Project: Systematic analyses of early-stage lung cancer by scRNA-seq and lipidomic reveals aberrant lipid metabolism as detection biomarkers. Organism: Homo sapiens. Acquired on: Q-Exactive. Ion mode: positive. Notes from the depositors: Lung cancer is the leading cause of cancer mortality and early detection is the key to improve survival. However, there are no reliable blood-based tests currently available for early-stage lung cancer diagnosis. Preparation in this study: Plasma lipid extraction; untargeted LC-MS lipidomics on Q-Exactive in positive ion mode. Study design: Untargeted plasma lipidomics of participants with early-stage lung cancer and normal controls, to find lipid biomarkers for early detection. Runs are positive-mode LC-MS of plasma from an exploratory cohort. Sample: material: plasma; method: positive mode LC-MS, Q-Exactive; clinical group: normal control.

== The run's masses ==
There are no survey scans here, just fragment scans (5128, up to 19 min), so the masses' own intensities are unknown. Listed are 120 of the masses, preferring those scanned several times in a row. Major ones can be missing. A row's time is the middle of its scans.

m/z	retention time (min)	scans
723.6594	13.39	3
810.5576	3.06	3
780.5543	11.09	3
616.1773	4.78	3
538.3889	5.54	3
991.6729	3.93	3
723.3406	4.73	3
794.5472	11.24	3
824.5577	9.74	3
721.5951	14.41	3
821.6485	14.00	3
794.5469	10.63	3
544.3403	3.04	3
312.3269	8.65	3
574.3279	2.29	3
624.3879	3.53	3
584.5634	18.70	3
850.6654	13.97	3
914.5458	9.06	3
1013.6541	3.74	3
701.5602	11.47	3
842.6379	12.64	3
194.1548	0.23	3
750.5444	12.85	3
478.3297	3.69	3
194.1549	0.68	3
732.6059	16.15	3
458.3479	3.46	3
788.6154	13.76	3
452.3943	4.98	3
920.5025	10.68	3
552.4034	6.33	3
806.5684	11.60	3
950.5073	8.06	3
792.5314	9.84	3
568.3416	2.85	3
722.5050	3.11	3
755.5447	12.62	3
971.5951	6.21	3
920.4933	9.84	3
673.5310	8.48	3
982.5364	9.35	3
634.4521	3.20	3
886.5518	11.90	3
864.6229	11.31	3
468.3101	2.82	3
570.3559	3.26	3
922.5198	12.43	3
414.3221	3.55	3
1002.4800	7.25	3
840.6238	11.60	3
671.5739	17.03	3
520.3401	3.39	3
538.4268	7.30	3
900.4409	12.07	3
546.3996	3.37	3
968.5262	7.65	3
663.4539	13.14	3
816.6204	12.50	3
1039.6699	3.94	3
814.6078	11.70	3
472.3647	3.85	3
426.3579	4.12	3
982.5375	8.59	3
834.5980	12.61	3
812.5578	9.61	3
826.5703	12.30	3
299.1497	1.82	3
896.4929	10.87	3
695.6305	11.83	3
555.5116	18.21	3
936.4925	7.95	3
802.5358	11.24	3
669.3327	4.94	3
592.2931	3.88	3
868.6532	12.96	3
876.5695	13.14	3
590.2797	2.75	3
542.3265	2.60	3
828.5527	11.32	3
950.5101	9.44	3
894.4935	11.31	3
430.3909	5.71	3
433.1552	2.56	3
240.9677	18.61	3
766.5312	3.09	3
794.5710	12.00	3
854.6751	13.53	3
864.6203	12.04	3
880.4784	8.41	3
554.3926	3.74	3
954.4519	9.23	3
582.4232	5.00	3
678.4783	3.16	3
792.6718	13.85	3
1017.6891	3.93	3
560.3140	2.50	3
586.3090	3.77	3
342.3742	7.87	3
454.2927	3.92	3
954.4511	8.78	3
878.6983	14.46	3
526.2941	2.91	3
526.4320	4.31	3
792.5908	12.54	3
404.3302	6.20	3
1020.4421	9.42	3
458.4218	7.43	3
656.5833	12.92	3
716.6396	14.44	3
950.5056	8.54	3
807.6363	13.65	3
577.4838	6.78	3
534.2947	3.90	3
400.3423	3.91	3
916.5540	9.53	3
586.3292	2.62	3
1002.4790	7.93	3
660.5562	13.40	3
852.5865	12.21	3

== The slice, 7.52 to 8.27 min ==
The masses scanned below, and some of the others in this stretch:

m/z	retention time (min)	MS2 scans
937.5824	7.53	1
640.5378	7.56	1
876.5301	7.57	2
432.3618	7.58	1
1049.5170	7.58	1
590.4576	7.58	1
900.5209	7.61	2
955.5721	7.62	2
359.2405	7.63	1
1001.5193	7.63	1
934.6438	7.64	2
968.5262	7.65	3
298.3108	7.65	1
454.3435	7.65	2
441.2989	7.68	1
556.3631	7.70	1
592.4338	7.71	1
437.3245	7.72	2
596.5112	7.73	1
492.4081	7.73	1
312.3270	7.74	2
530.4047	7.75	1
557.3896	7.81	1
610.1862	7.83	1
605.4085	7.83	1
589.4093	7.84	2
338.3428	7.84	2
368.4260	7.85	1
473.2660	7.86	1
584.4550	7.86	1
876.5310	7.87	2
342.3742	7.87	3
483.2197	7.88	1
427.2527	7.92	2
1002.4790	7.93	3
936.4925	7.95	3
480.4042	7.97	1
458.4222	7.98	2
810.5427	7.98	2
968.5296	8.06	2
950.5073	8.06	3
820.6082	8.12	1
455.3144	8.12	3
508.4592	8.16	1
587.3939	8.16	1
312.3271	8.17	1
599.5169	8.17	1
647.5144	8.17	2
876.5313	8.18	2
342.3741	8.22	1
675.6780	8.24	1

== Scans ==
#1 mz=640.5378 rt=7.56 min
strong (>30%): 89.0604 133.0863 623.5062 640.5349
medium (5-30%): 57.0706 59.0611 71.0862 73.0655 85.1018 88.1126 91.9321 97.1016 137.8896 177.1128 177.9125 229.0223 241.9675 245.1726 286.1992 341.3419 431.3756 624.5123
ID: Tentatively CCCCCCCCCCCCCCCCCCOCCOCCOCCOCCOCCOCCOCCOCCO or a related isomer (C34H70O9, [M+NH4]+). Estimated probability 0.62. Class: Organooxygen compounds.
Peak assignments:
- m/z 640.5349 C34H74NO9+ precursor
- m/z 341.3419 C22H45O2+
- m/z 97.1016 C7H13+
- m/z 85.1018 C6H13+
- m/z 73.0655 C4H9O+
- m/z 71.0862 C5H11+
- m/z 57.0706 C4H9+

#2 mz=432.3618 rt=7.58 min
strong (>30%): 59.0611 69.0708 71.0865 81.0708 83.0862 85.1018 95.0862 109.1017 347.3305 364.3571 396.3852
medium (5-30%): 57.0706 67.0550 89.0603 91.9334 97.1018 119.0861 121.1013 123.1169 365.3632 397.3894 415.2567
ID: Precursor loses HCl to 396.3852. Fragments with one fitting formula: 119.0861 C9H11+, 109.1017 C8H13+, 97.1018 C7H13+, 95.0862 C7H11+, 89.0603 C4H9O2+, 85.1018 C6H13+, 83.0862 C6H11+, 81.0708 C6H9+, 71.0865 C5H11+, 69.0708 C5H9+, 67.0550 C5H7+, 59.0611 C2H7N2+, 57.0706 C4H9+. Often a marker: 89.0603 (polyethylene glycol unit); isomers are possible.

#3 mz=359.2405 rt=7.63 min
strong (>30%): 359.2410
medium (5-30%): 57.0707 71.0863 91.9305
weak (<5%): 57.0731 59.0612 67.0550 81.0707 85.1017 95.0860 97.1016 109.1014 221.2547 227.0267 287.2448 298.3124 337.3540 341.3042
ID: C17H36NaO6+; most likely C17H36O6 as [M+Na]+. No structure assigned. Estimated probability 0.88. Class: Organooxygen compounds. Another ion of the same compound would help confirm this.
Peak assignments:
- m/z 359.2410 C17H36NaO6+ precursor
- m/z 109.1014 C8H13+
- m/z 97.1016 C7H13+
- m/z 95.0860 C7H11+
- m/z 85.1017 C6H13+
- m/z 81.0707 C6H9+
- m/z 71.0863 C5H11+
- m/z 67.0550 C5H7+
- m/z 57.0707 C4H9+

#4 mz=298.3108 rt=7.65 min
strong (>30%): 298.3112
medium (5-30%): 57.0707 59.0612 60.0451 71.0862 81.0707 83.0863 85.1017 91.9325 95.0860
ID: C19H40NO+; most likely C19H39NO as [M+H]+. No structure assigned. This scan alone may not settle the call. Estimated probability 0.80.
Peak assignments:
- m/z 298.3112 C19H40NO+ precursor
- m/z 95.0860 C7H11+
- m/z 85.1017 C6H13+
- m/z 83.0863 C6H11+
- m/z 81.0707 C6H9+
- m/z 71.0862 C5H11+
- m/z 60.0451 C2H6NO+
- m/z 57.0707 C4H9+
Ranked candidates for C19H39NO [M+H]+:
- nonadecanamide, CCCCCCCCCCCCCCCCCCC(N)=O 10%
- 1-aminononadecan-2-one, CCCCCCCCCCCCCCCCCC(=O)CN 3%
- something else 87%

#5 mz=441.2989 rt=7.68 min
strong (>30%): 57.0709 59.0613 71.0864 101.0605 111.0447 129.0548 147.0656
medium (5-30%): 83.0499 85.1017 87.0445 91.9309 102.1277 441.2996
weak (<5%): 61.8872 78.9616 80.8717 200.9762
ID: Composition C26H42NaO4+; not identified further. Estimated probability 0.96. Class: Benzene and substituted derivatives. Another ion of the same compound would help confirm this.
Peak assignments:
- m/z 441.2996 C26H42NaO4+ precursor
- m/z 147.0656 C6H11O4+
- m/z 129.0548 C6H9O3+
- m/z 111.0447 C6H7O2+
- m/z 101.0605 C5H9O2+
- m/z 87.0445 C4H7O2+
- m/z 85.1017 C6H13+
- m/z 83.0499 C5H7O+
- m/z 71.0864 C5H11+
- m/z 57.0709 C4H9+

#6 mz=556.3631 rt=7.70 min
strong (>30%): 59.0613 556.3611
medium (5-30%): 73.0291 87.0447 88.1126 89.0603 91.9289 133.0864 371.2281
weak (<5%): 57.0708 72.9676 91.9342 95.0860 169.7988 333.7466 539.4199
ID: Fragments with one fitting formula: 89.0603 C4H9O2+, 88.1126 C5H14N+, 87.0447 C4H7O2+, 73.0291 C3H5O2+, 59.0613 C2H7N2+. Often a marker: 89.0603 (polyethylene glycol unit); isomers are possible.

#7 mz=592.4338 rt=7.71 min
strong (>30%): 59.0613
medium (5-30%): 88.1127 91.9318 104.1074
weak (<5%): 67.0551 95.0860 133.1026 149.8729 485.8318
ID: Fragments with one fitting formula: 104.1074 C5H14NO+, 88.1127 C5H14N+, 59.0613 C2H7N2+.

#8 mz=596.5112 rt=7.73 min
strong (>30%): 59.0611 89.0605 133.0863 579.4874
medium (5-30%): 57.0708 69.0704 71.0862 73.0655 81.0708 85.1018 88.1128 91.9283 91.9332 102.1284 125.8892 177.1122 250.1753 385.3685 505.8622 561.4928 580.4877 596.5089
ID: Tentatively CCCCCCCCCCCCCCCCCCOCCOCCOCCOCCOCCOCCOCCO or a related isomer (C32H66O8, [M+NH4]+). Estimated probability 0.58. Class: Organooxygen compounds.
Peak assignments:
- m/z 596.5089 C32H70NO8+ precursor
- m/z 579.4874 C32H67O8+ (NH3 lost)
- m/z 85.1018 C6H13+
- m/z 81.0708 C6H9+
- m/z 73.0655 C4H9O+
- m/z 71.0862 C5H11+
- m/z 69.0704 C5H9+
- m/z 57.0708 C4H9+

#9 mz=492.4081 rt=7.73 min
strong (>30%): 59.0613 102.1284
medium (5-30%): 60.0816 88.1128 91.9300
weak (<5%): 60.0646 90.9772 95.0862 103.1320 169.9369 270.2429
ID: Tentative composition C30H54NO4+. Estimated probability 0.65.
Peak assignments:
- m/z 102.1284 C6H16N+
- m/z 88.1128 C5H14N+
- m/z 60.0816 C3H10N+

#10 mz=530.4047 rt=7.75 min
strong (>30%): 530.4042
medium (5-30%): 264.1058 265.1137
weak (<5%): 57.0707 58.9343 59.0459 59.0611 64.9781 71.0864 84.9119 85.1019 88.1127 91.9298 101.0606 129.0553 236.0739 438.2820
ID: Fragments with one fitting formula: 88.1127 C5H14N+, 71.0864 C5H11+, 59.0611 C2H7N2+, 57.0707 C4H9+.

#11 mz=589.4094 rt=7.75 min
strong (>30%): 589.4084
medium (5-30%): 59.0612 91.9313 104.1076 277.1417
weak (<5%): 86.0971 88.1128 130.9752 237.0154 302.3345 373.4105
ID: Fragments with one fitting formula: 104.1076 C5H14NO+, 88.1128 C5H14N+, 86.0971 C5H12N+, 59.0612 C2H7N2+. Often a marker: 104.1076 (choline), 86.0971 (leucine or isoleucine immonium); isomers are possible.

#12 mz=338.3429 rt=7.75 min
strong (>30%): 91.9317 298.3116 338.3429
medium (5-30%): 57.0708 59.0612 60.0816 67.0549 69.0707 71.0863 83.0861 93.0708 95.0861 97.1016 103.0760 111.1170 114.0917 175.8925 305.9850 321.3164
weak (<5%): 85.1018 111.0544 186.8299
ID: A weak lead: FA 22:1 amide, C22H43NO, [M+H]+. Estimated probability 0.65.
Peak assignments:
- m/z 338.3429 C22H44NO+ precursor
- m/z 321.3164 C22H41O+ (NH3 lost)
- m/z 298.3116 C19H40NO+ (C3H4 lost)
- m/z 114.0917 C6H12NO+
- m/z 111.1170 C8H15+
- m/z 97.1016 C7H13+
- m/z 95.0861 C7H11+
- m/z 93.0708 C7H9+
- m/z 85.1018 C6H13+
- m/z 83.0861 C6H11+
- m/z 71.0863 C5H11+
- m/z 69.0707 C5H9+
- m/z 67.0549 C5H7+
- m/z 60.0816 C3H10N+
- m/z 57.0708 C4H9+

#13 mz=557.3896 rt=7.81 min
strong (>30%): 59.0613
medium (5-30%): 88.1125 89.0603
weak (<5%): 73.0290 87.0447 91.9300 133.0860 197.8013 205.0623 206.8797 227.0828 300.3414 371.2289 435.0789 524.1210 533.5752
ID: Fragments with one fitting formula: 89.0603 C4H9O2+, 88.1125 C5H14N+, 59.0613 C2H7N2+.

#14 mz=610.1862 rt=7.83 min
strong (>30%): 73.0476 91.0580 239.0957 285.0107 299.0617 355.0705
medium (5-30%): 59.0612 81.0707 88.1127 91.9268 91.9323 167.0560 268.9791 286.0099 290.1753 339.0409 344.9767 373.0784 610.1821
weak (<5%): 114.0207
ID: Reads as siloxane background ion. Estimated probability 0.95.

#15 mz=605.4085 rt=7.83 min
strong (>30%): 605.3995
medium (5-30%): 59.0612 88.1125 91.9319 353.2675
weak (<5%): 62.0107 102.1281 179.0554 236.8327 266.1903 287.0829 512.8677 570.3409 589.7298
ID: Fragments with one fitting formula: 102.1281 C6H16N+, 88.1125 C5H14N+, 59.0612 C2H7N2+.

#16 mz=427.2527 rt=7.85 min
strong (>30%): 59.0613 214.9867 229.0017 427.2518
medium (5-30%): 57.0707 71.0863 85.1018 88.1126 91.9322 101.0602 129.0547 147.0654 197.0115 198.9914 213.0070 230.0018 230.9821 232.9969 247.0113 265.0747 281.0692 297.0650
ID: Fragments with one fitting formula: 88.1126 C5H14N+, 85.1018 C6H13+, 71.0863 C5H11+, 59.0613 C2H7N2+, 57.0707 C4H9+.

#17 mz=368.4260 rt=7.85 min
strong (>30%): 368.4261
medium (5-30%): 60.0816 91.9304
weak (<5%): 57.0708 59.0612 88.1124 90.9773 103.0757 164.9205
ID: C25H54N+; most likely C25H54N as [M]+. No structure assigned.

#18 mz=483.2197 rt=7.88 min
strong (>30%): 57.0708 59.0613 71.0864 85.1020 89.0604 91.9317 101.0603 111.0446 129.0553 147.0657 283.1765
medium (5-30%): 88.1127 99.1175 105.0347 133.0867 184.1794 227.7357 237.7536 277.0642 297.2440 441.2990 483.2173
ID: Fragments with one fitting formula: 99.1175 C7H15+, 89.0604 C4H9O2+, 88.1127 C5H14N+, 85.1020 C6H13+, 71.0864 C5H11+, 59.0613 C2H7N2+, 57.0708 C4H9+. Often a marker: 89.0604 (polyethylene glycol unit); isomers are possible. Candidate ion formulas, none certain: C19H35N2O12+, score 0.15.

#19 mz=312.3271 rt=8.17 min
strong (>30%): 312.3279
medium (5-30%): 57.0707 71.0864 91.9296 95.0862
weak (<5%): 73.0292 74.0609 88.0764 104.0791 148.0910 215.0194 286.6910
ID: Tentative composition C20H42NO+. This scan alone may not settle the call.

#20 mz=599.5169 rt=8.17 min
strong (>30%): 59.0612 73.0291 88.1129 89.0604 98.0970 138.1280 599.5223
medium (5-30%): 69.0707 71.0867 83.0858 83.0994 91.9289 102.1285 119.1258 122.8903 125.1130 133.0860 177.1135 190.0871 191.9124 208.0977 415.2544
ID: Fragments with one fitting formula: 102.1285 C6H16N+, 98.0970 C6H12N+, 89.0604 C4H9O2+, 88.1129 C5H14N+, 83.0858 C6H11+, 73.0291 C3H5O2+, 71.0867 C5H11+, 69.0707 C5H9+, 59.0612 C2H7N2+. Often a marker: 89.0604 (polyethylene glycol unit); isomers are possible. Candidate ion formulas, none certain: C38H67N2O3+, score 0.09.

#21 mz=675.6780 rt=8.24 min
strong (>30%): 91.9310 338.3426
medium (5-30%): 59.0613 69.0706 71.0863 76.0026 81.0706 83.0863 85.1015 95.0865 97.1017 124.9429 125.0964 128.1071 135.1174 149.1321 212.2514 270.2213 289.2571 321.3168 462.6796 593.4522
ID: Composition C44H87N2O2+; not identified further. This scan alone may not settle the call. Estimated probability 0.95.
Peak assignments:
- m/z 338.3426 C22H44NO+
- m/z 321.3168 C22H41O+
- m/z 270.2213 C19H28N+
- m/z 149.1321 C11H17+
- m/z 135.1174 C10H15+
- m/z 128.1071 C7H14NO+
- m/z 125.0964 C8H13O+
- m/z 97.1017 C7H13+
- m/z 95.0865 C7H11+
- m/z 85.1015 C6H13+
- m/z 83.0863 C6H11+
- m/z 81.0706 C6H9+
- m/z 71.0863 C5H11+
- m/z 69.0706 C5H9+
- m/z 59.0613 C2H7N2+

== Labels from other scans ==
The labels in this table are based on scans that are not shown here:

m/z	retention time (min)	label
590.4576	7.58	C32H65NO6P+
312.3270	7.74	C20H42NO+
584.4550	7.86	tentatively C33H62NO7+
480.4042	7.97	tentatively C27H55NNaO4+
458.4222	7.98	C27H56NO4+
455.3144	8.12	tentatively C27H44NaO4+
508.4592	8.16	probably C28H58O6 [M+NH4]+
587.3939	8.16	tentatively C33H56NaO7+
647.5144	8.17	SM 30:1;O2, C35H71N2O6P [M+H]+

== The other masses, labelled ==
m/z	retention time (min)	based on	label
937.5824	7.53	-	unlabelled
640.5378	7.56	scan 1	tentatively CCCCCCCCCCCCCCCCCCOCCOCCOCCOCCOCCOCCOCCOCCO or an isomer, C34H70O9 [M+NH4]+, usually a lab contaminant
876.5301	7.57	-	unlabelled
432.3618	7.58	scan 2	unlabelled
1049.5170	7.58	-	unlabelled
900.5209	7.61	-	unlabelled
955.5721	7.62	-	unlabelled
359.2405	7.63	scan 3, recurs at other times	probably C17H36O6 [M+Na]+ (perhaps background, or a peak's tail)
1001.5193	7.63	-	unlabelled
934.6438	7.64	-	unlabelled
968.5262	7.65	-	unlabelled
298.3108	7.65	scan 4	probably C19H39NO [M+H]+
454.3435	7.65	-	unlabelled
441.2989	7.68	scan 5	probably C26H42NaO4+
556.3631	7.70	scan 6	unlabelled
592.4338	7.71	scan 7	unlabelled
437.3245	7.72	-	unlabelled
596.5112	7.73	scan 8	tentatively CCCCCCCCCCCCCCCCCCOCCOCCOCCOCCOCCOCCOCCO or an isomer, C32H66O8 [M+NH4]+, usually a lab contaminant
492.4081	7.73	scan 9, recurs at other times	tentatively C30H54NO4+ (perhaps background, or a peak's tail)
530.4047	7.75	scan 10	unlabelled
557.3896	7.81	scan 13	unlabelled
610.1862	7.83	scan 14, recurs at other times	probably a siloxane background ion (perhaps background, or a peak's tail)
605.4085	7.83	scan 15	unlabelled
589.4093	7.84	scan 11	unlabelled
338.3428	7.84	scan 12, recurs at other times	tentatively FA 22:1 amide, C22H43NO [M+H]+, usually a lab contaminant (perhaps background, or a peak's tail)
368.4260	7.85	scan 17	probably C25H54N [M]+
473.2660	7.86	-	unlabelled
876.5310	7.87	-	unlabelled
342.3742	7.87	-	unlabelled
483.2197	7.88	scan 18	unlabelled
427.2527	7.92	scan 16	unlabelled
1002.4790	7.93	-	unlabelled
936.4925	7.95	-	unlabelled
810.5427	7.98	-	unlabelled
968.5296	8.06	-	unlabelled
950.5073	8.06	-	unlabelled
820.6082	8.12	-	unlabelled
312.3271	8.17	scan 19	tentatively C20H42NO+
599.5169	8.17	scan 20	unlabelled
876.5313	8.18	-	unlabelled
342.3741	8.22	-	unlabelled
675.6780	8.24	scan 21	probably C44H87N2O2+